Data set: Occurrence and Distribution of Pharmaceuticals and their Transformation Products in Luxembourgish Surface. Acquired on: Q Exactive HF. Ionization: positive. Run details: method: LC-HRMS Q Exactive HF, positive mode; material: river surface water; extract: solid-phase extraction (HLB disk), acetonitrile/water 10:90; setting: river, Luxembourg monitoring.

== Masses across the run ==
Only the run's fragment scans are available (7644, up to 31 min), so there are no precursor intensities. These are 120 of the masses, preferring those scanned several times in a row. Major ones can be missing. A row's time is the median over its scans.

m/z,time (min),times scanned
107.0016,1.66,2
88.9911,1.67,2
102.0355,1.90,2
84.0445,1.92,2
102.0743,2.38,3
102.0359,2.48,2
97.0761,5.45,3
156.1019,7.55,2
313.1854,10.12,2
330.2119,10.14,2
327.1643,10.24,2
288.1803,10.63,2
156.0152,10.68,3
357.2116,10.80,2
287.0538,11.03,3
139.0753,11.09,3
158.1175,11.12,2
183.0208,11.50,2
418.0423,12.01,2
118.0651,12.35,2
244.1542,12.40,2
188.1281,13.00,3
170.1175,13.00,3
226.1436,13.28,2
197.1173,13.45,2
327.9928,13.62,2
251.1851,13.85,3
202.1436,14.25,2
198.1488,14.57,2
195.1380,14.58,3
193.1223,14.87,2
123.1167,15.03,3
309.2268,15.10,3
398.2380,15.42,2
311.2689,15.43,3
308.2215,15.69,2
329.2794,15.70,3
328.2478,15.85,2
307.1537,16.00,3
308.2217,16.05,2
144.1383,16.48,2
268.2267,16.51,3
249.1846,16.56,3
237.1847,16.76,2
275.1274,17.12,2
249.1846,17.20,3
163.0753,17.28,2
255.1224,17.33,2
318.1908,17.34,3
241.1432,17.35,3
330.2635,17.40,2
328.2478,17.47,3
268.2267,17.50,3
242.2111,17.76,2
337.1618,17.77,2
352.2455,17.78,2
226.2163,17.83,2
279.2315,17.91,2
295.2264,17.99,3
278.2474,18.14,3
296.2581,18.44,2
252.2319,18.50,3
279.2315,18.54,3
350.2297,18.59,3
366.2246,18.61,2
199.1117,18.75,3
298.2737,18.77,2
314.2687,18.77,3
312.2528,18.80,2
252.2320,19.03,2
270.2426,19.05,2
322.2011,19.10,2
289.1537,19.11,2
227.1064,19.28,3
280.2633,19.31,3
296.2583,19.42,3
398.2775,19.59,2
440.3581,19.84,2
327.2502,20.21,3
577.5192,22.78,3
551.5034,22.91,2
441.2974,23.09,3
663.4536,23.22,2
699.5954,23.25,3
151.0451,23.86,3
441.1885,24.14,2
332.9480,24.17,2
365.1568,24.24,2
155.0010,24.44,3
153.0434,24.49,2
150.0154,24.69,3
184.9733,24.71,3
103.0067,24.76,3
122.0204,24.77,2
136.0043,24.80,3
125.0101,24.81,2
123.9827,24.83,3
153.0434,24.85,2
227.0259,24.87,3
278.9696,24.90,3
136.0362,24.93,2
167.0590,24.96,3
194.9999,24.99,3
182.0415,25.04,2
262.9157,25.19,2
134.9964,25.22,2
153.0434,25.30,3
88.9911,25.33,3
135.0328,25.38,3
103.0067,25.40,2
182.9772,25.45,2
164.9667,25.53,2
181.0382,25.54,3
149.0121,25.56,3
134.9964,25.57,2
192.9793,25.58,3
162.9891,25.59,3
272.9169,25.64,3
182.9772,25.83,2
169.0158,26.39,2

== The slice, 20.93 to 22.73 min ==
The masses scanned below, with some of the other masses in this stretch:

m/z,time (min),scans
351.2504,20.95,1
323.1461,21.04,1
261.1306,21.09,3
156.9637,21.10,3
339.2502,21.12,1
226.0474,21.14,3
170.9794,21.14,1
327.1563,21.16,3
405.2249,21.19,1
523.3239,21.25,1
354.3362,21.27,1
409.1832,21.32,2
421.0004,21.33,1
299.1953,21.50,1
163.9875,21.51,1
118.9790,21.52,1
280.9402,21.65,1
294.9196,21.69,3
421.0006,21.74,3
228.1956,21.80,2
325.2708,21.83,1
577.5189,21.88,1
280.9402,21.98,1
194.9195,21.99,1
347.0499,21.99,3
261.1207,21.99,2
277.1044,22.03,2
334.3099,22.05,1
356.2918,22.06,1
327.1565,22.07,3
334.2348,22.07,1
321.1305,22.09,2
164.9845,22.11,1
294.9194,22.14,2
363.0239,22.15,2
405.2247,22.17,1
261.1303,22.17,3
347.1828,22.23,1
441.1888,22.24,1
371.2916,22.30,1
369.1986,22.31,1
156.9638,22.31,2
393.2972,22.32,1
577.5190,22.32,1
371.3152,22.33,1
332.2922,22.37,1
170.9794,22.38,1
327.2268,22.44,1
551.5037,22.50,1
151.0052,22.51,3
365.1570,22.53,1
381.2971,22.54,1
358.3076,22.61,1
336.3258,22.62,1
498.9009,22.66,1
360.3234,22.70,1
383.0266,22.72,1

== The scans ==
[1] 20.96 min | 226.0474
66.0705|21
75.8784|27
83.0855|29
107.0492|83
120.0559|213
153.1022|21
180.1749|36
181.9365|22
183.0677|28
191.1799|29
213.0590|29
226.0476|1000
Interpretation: Fragments with one fitting formula: 120.0559 C6H6N3+, 107.0492 C7H7O+.

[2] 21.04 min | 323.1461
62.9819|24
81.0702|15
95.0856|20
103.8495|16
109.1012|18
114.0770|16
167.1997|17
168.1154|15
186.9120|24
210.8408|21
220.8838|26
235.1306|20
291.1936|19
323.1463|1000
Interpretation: Best ion formula, uncertain: C15H24NaO6+. A better scan would help confirm this.

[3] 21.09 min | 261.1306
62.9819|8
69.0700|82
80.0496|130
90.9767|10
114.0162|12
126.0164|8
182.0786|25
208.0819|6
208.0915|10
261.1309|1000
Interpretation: Fragments with one fitting formula: 80.0496 C5H6N+, 69.0700 C5H9+.

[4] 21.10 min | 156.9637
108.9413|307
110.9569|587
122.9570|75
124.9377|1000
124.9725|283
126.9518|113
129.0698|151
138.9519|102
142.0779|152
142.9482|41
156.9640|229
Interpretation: Reads as inorganic or metal-containing ion. Estimated probability 0.80.

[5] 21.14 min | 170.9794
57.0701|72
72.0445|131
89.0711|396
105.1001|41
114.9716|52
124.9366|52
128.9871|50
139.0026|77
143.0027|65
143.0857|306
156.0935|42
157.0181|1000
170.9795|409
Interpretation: Unassigned.

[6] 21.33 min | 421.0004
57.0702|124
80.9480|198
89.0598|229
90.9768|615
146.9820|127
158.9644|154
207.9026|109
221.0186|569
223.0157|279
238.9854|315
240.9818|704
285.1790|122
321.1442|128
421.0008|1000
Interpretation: Fragments with one fitting formula: 89.0598 C4H9O2+, 57.0702 C4H9+. Commonly read as 89.0598 (polyethylene glycol unit), though other structures fit.

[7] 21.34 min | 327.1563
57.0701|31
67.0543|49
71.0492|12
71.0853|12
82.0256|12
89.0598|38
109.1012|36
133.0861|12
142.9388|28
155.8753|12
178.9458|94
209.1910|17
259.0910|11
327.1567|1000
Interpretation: Best ion formula, uncertain: C18H24NaO4+. A better scan would help confirm this. Estimated probability 0.80.
Ranked candidates for C18H24O4 [M+Na]+:
Estetrol, CC12CCC3c4ccc(O)cc4CCC3C1C(O)C(O)C2O (0.18)
none of these (0.82)

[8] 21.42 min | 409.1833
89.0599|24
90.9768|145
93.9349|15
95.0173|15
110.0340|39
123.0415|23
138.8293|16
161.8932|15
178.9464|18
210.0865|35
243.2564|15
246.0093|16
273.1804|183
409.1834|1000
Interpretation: Best ion formula, uncertain: C19H30NaO8+. A better scan would help confirm this.

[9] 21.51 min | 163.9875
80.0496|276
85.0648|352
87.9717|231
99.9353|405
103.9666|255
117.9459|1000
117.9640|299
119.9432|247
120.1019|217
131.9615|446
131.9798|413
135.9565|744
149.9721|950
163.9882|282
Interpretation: Reads as inorganic or metal-containing ion. Estimated probability 0.80.

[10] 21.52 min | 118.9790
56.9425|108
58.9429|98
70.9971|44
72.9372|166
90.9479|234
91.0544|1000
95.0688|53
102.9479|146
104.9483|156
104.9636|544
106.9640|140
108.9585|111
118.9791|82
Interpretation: Neutral losses: C2H4 to 90.9479, C2H6O to 72.9372.

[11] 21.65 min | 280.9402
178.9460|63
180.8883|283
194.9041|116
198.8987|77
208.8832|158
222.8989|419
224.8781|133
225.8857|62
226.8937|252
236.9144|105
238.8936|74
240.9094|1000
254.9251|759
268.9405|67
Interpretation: Reads as inorganic or metal-containing ion. Estimated probability 0.80.

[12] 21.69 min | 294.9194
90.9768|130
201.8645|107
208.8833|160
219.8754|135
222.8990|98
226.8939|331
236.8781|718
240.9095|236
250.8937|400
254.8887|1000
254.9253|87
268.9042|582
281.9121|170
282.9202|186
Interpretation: Reads as inorganic or metal-containing ion. Estimated probability 0.80.

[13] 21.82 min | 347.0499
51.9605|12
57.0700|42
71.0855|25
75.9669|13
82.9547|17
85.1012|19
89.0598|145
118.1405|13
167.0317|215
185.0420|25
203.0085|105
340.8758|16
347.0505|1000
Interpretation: Candidate ion formulas, none certain: C11H17NaO9P+ 0.45. Fragments with one fitting formula: 89.0598 C4H9O2+, 85.1012 C6H13+, 71.0855 C5H11+, 57.0700 C4H9+. Commonly read as 89.0598 (polyethylene glycol unit), though other structures fit.

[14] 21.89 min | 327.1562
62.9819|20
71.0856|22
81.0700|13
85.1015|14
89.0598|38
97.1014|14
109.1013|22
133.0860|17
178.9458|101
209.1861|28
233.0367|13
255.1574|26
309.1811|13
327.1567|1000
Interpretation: Best ion formula, uncertain: C18H24NaO4+. A better scan would help confirm this.

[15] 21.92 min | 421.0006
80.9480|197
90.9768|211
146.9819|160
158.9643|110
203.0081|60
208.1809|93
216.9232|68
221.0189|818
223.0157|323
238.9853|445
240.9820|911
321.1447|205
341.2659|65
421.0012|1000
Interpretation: [M+Na]+ of C12H19Cl3O8; a weak lead is Sucralose, OCC1OC(OC2(CCl)OC(CCl)C(O)C2O)C(O)C(O)C1Cl or something close to it. What was isolated is the M+2 isotope of that ion. Estimated probability 0.55.

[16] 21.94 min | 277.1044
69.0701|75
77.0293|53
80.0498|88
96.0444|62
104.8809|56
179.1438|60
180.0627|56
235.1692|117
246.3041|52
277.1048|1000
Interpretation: Best ion formula, uncertain: C13H18NaO5+. A better scan would help confirm this.

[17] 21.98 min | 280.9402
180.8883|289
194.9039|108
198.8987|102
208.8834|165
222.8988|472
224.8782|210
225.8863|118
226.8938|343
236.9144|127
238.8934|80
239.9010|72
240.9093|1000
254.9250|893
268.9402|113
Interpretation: Reads as inorganic or metal-containing ion. Estimated probability 0.80.

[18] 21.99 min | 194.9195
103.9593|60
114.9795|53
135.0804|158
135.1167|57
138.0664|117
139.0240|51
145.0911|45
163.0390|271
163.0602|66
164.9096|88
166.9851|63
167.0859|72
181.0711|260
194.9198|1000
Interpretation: Neutral losses: CH2O to 164.9096.

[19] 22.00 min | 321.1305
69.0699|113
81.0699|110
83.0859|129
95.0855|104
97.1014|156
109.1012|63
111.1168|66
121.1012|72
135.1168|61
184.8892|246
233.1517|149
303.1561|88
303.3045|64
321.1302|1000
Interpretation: Fragments with one fitting formula: 97.1014 C7H13+, 95.0855 C7H11+, 83.0859 C6H11+, 81.0699 C6H9+, 69.0699 C5H9+.

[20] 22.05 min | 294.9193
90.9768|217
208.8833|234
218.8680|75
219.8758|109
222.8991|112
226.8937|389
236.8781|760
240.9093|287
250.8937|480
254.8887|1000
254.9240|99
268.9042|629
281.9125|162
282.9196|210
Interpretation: Reads as inorganic or metal-containing ion. Estimated probability 0.80.

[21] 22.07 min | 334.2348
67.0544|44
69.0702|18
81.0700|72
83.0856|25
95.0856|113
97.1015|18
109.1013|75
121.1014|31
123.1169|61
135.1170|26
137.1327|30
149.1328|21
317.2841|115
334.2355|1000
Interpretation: Fragments with one fitting formula: 123.1169 C9H15+, 109.1013 C8H13+, 95.0856 C7H11+, 81.0700 C6H9+, 67.0544 C5H7+.

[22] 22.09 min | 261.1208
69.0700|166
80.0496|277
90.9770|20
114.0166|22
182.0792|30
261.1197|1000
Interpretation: Peaks explained: 80.0496 C5H6N+, 69.0700 C5H9+. Ion C12H16F3N2O+, likely [M]+ of C12H16F3N2O; structure open. Estimated probability 0.81.
Ranked candidates for C12H16F3N2O [M]+:
O=C(NCCCCC[n+]1ccccc1)C(F)(F)F (in silico) (0.21)
none of these (0.79)

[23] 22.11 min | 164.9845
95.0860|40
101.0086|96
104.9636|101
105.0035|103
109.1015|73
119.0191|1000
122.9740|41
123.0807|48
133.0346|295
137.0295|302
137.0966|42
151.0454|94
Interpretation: Neutral losses: C2H4O2 to 104.9636.

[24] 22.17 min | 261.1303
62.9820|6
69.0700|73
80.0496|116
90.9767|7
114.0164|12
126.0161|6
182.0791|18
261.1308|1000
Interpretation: Fragments with one fitting formula: 80.0496 C5H6N+, 69.0700 C5H9+.

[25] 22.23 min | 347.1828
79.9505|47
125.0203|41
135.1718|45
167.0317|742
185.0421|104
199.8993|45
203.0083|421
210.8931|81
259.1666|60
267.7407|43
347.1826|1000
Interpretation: Fragments: 259.1666 C15H24NaO2+, 185.0421 C6H10NaO5+, 167.0317 C6H8NaO4+, 125.0203 C4H6NaO3+. Best ion formula, uncertain: C18H28NaO5+. Estimated probability 0.68.

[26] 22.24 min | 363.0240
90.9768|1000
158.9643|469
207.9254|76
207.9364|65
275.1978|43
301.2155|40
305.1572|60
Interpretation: Reads as inorganic or metal-containing ion. Estimated probability 0.80.

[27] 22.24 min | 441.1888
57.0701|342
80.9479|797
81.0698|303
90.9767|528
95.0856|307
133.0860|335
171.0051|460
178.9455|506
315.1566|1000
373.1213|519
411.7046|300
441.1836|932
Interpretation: Best ion formula, uncertain: C23H30NaO7+. A better scan would help confirm this. Estimated probability 0.72.

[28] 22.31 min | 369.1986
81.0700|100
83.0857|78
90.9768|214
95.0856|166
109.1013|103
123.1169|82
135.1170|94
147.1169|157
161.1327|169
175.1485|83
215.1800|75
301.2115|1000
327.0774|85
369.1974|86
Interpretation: Fragments with one fitting formula: 161.1327 C12H17+, 147.1169 C11H15+, 109.1013 C8H13+, 95.0856 C7H11+, 81.0700 C6H9+.

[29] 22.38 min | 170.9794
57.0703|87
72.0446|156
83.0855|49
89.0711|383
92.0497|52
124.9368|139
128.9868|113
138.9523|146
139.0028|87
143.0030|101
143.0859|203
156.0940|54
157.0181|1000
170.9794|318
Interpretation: Neutral losses: CH4O to 138.9523, C2H6O to 124.9368.

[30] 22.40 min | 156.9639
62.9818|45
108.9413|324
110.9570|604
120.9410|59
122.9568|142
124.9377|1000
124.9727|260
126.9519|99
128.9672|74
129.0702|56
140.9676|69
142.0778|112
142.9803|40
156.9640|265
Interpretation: Reads as inorganic or metal-containing ion. Estimated probability 0.80.

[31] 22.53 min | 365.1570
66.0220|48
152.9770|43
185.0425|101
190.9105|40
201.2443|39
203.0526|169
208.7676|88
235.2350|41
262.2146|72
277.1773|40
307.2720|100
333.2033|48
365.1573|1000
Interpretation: Assigned ions: 277.1773 C15H26NaO3+, 203.0526 C6H12NaO6+, 185.0425 C6H10NaO5+. Best ion formula, uncertain: C17H26NaO7+.

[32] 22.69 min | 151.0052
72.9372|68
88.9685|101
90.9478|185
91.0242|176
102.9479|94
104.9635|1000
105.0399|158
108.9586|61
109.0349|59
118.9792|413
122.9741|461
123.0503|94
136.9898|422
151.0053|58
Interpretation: Likely iron adduct ion: FeC3H11O3+. Estimated probability 0.97.

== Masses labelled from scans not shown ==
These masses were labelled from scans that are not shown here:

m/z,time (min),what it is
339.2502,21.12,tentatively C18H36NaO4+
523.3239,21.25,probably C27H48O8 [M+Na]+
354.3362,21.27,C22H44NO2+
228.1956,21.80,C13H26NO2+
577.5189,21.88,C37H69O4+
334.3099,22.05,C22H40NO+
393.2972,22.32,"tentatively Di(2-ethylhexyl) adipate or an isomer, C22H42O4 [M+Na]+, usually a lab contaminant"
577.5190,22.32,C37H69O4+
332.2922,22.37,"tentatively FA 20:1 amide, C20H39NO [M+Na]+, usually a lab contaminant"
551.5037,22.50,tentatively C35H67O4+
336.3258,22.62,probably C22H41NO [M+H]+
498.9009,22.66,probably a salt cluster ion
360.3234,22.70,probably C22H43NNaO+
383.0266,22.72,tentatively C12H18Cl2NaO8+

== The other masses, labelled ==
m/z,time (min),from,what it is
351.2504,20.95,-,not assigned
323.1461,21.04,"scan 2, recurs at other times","tentatively C15H24NaO6+ (perhaps background, or a peak's tail)"
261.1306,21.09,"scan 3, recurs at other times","not assigned (perhaps background, or a peak's tail)"
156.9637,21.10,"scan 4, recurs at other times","probably an inorganic or metal-containing ion (perhaps background, or a peak's tail)"
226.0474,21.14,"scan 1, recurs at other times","not assigned (perhaps background, or a peak's tail)"
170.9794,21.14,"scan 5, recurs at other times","not assigned (perhaps background, or a peak's tail)"
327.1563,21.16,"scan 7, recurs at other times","tentatively C18H24NaO4+ (perhaps background, or a peak's tail)"
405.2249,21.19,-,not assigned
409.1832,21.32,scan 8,tentatively C19H30NaO8+
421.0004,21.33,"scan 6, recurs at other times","not assigned (perhaps background, or a peak's tail)"
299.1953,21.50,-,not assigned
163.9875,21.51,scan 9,probably an inorganic or metal-containing ion
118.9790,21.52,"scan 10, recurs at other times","not assigned (perhaps background, or a peak's tail)"
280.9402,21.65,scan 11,probably an inorganic or metal-containing ion
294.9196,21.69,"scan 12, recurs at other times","probably an inorganic or metal-containing ion (perhaps background, or a peak's tail)"
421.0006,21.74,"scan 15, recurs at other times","perhaps an isotope peak of C12H19Cl3NaO8+ (perhaps background, or a peak's tail)"
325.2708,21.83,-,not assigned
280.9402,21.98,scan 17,probably an inorganic or metal-containing ion
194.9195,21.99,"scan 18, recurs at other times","not assigned (perhaps background, or a peak's tail)"
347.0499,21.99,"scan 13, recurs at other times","not assigned (perhaps background, or a peak's tail)"
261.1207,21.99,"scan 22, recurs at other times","probably C12H16F3N2O [M]+ (perhaps background, or a peak's tail)"
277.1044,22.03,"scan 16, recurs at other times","tentatively C13H18NaO5+ (perhaps background, or a peak's tail)"
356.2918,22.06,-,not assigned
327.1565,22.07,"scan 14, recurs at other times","tentatively C18H24NaO4+ (perhaps background, or a peak's tail)"
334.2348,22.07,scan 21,not assigned
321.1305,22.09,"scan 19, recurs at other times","not assigned (perhaps background, or a peak's tail)"
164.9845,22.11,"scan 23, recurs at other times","not assigned (perhaps background, or a peak's tail)"
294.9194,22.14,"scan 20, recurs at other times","probably an inorganic or metal-containing ion (perhaps background, or a peak's tail)"
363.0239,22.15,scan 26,probably an inorganic or metal-containing ion
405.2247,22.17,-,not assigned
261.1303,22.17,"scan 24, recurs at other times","not assigned (perhaps background, or a peak's tail)"
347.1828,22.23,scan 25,tentatively C18H28NaO5+
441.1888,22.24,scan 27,tentatively C23H30NaO7+
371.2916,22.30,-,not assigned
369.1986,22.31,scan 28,not assigned
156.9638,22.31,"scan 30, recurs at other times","probably an inorganic or metal-containing ion (perhaps background, or a peak's tail)"
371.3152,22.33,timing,"probably [M+H]+ of the molecule that gives 393.2972 (tentatively Di(2-ethylhexyl) adipate or an isomer), usually a lab contaminant"
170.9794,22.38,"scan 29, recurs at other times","not assigned (perhaps background, or a peak's tail)"
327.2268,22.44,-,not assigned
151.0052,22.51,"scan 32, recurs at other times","probably an iron adduct ion (perhaps background, or a peak's tail)"
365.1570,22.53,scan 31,tentatively C17H26NaO7+
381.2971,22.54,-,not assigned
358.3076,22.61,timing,probably [M+Na]+ of the molecule that gives 336.3258 (C22H41NO)

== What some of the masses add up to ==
- At 22.32 min, 2 masses probably come from one molecule, tentatively Di(2-ethylhexyl) adipate or an isomer (C22H42O4), usually a lab contaminant: 393.2972 [M+Na]+ and 371.3152 [M+H]+.
- At 22.62 min, 2 masses probably come from one molecule, C22H41NO: 336.3258 [M+H]+ and 358.3076 [M+Na]+.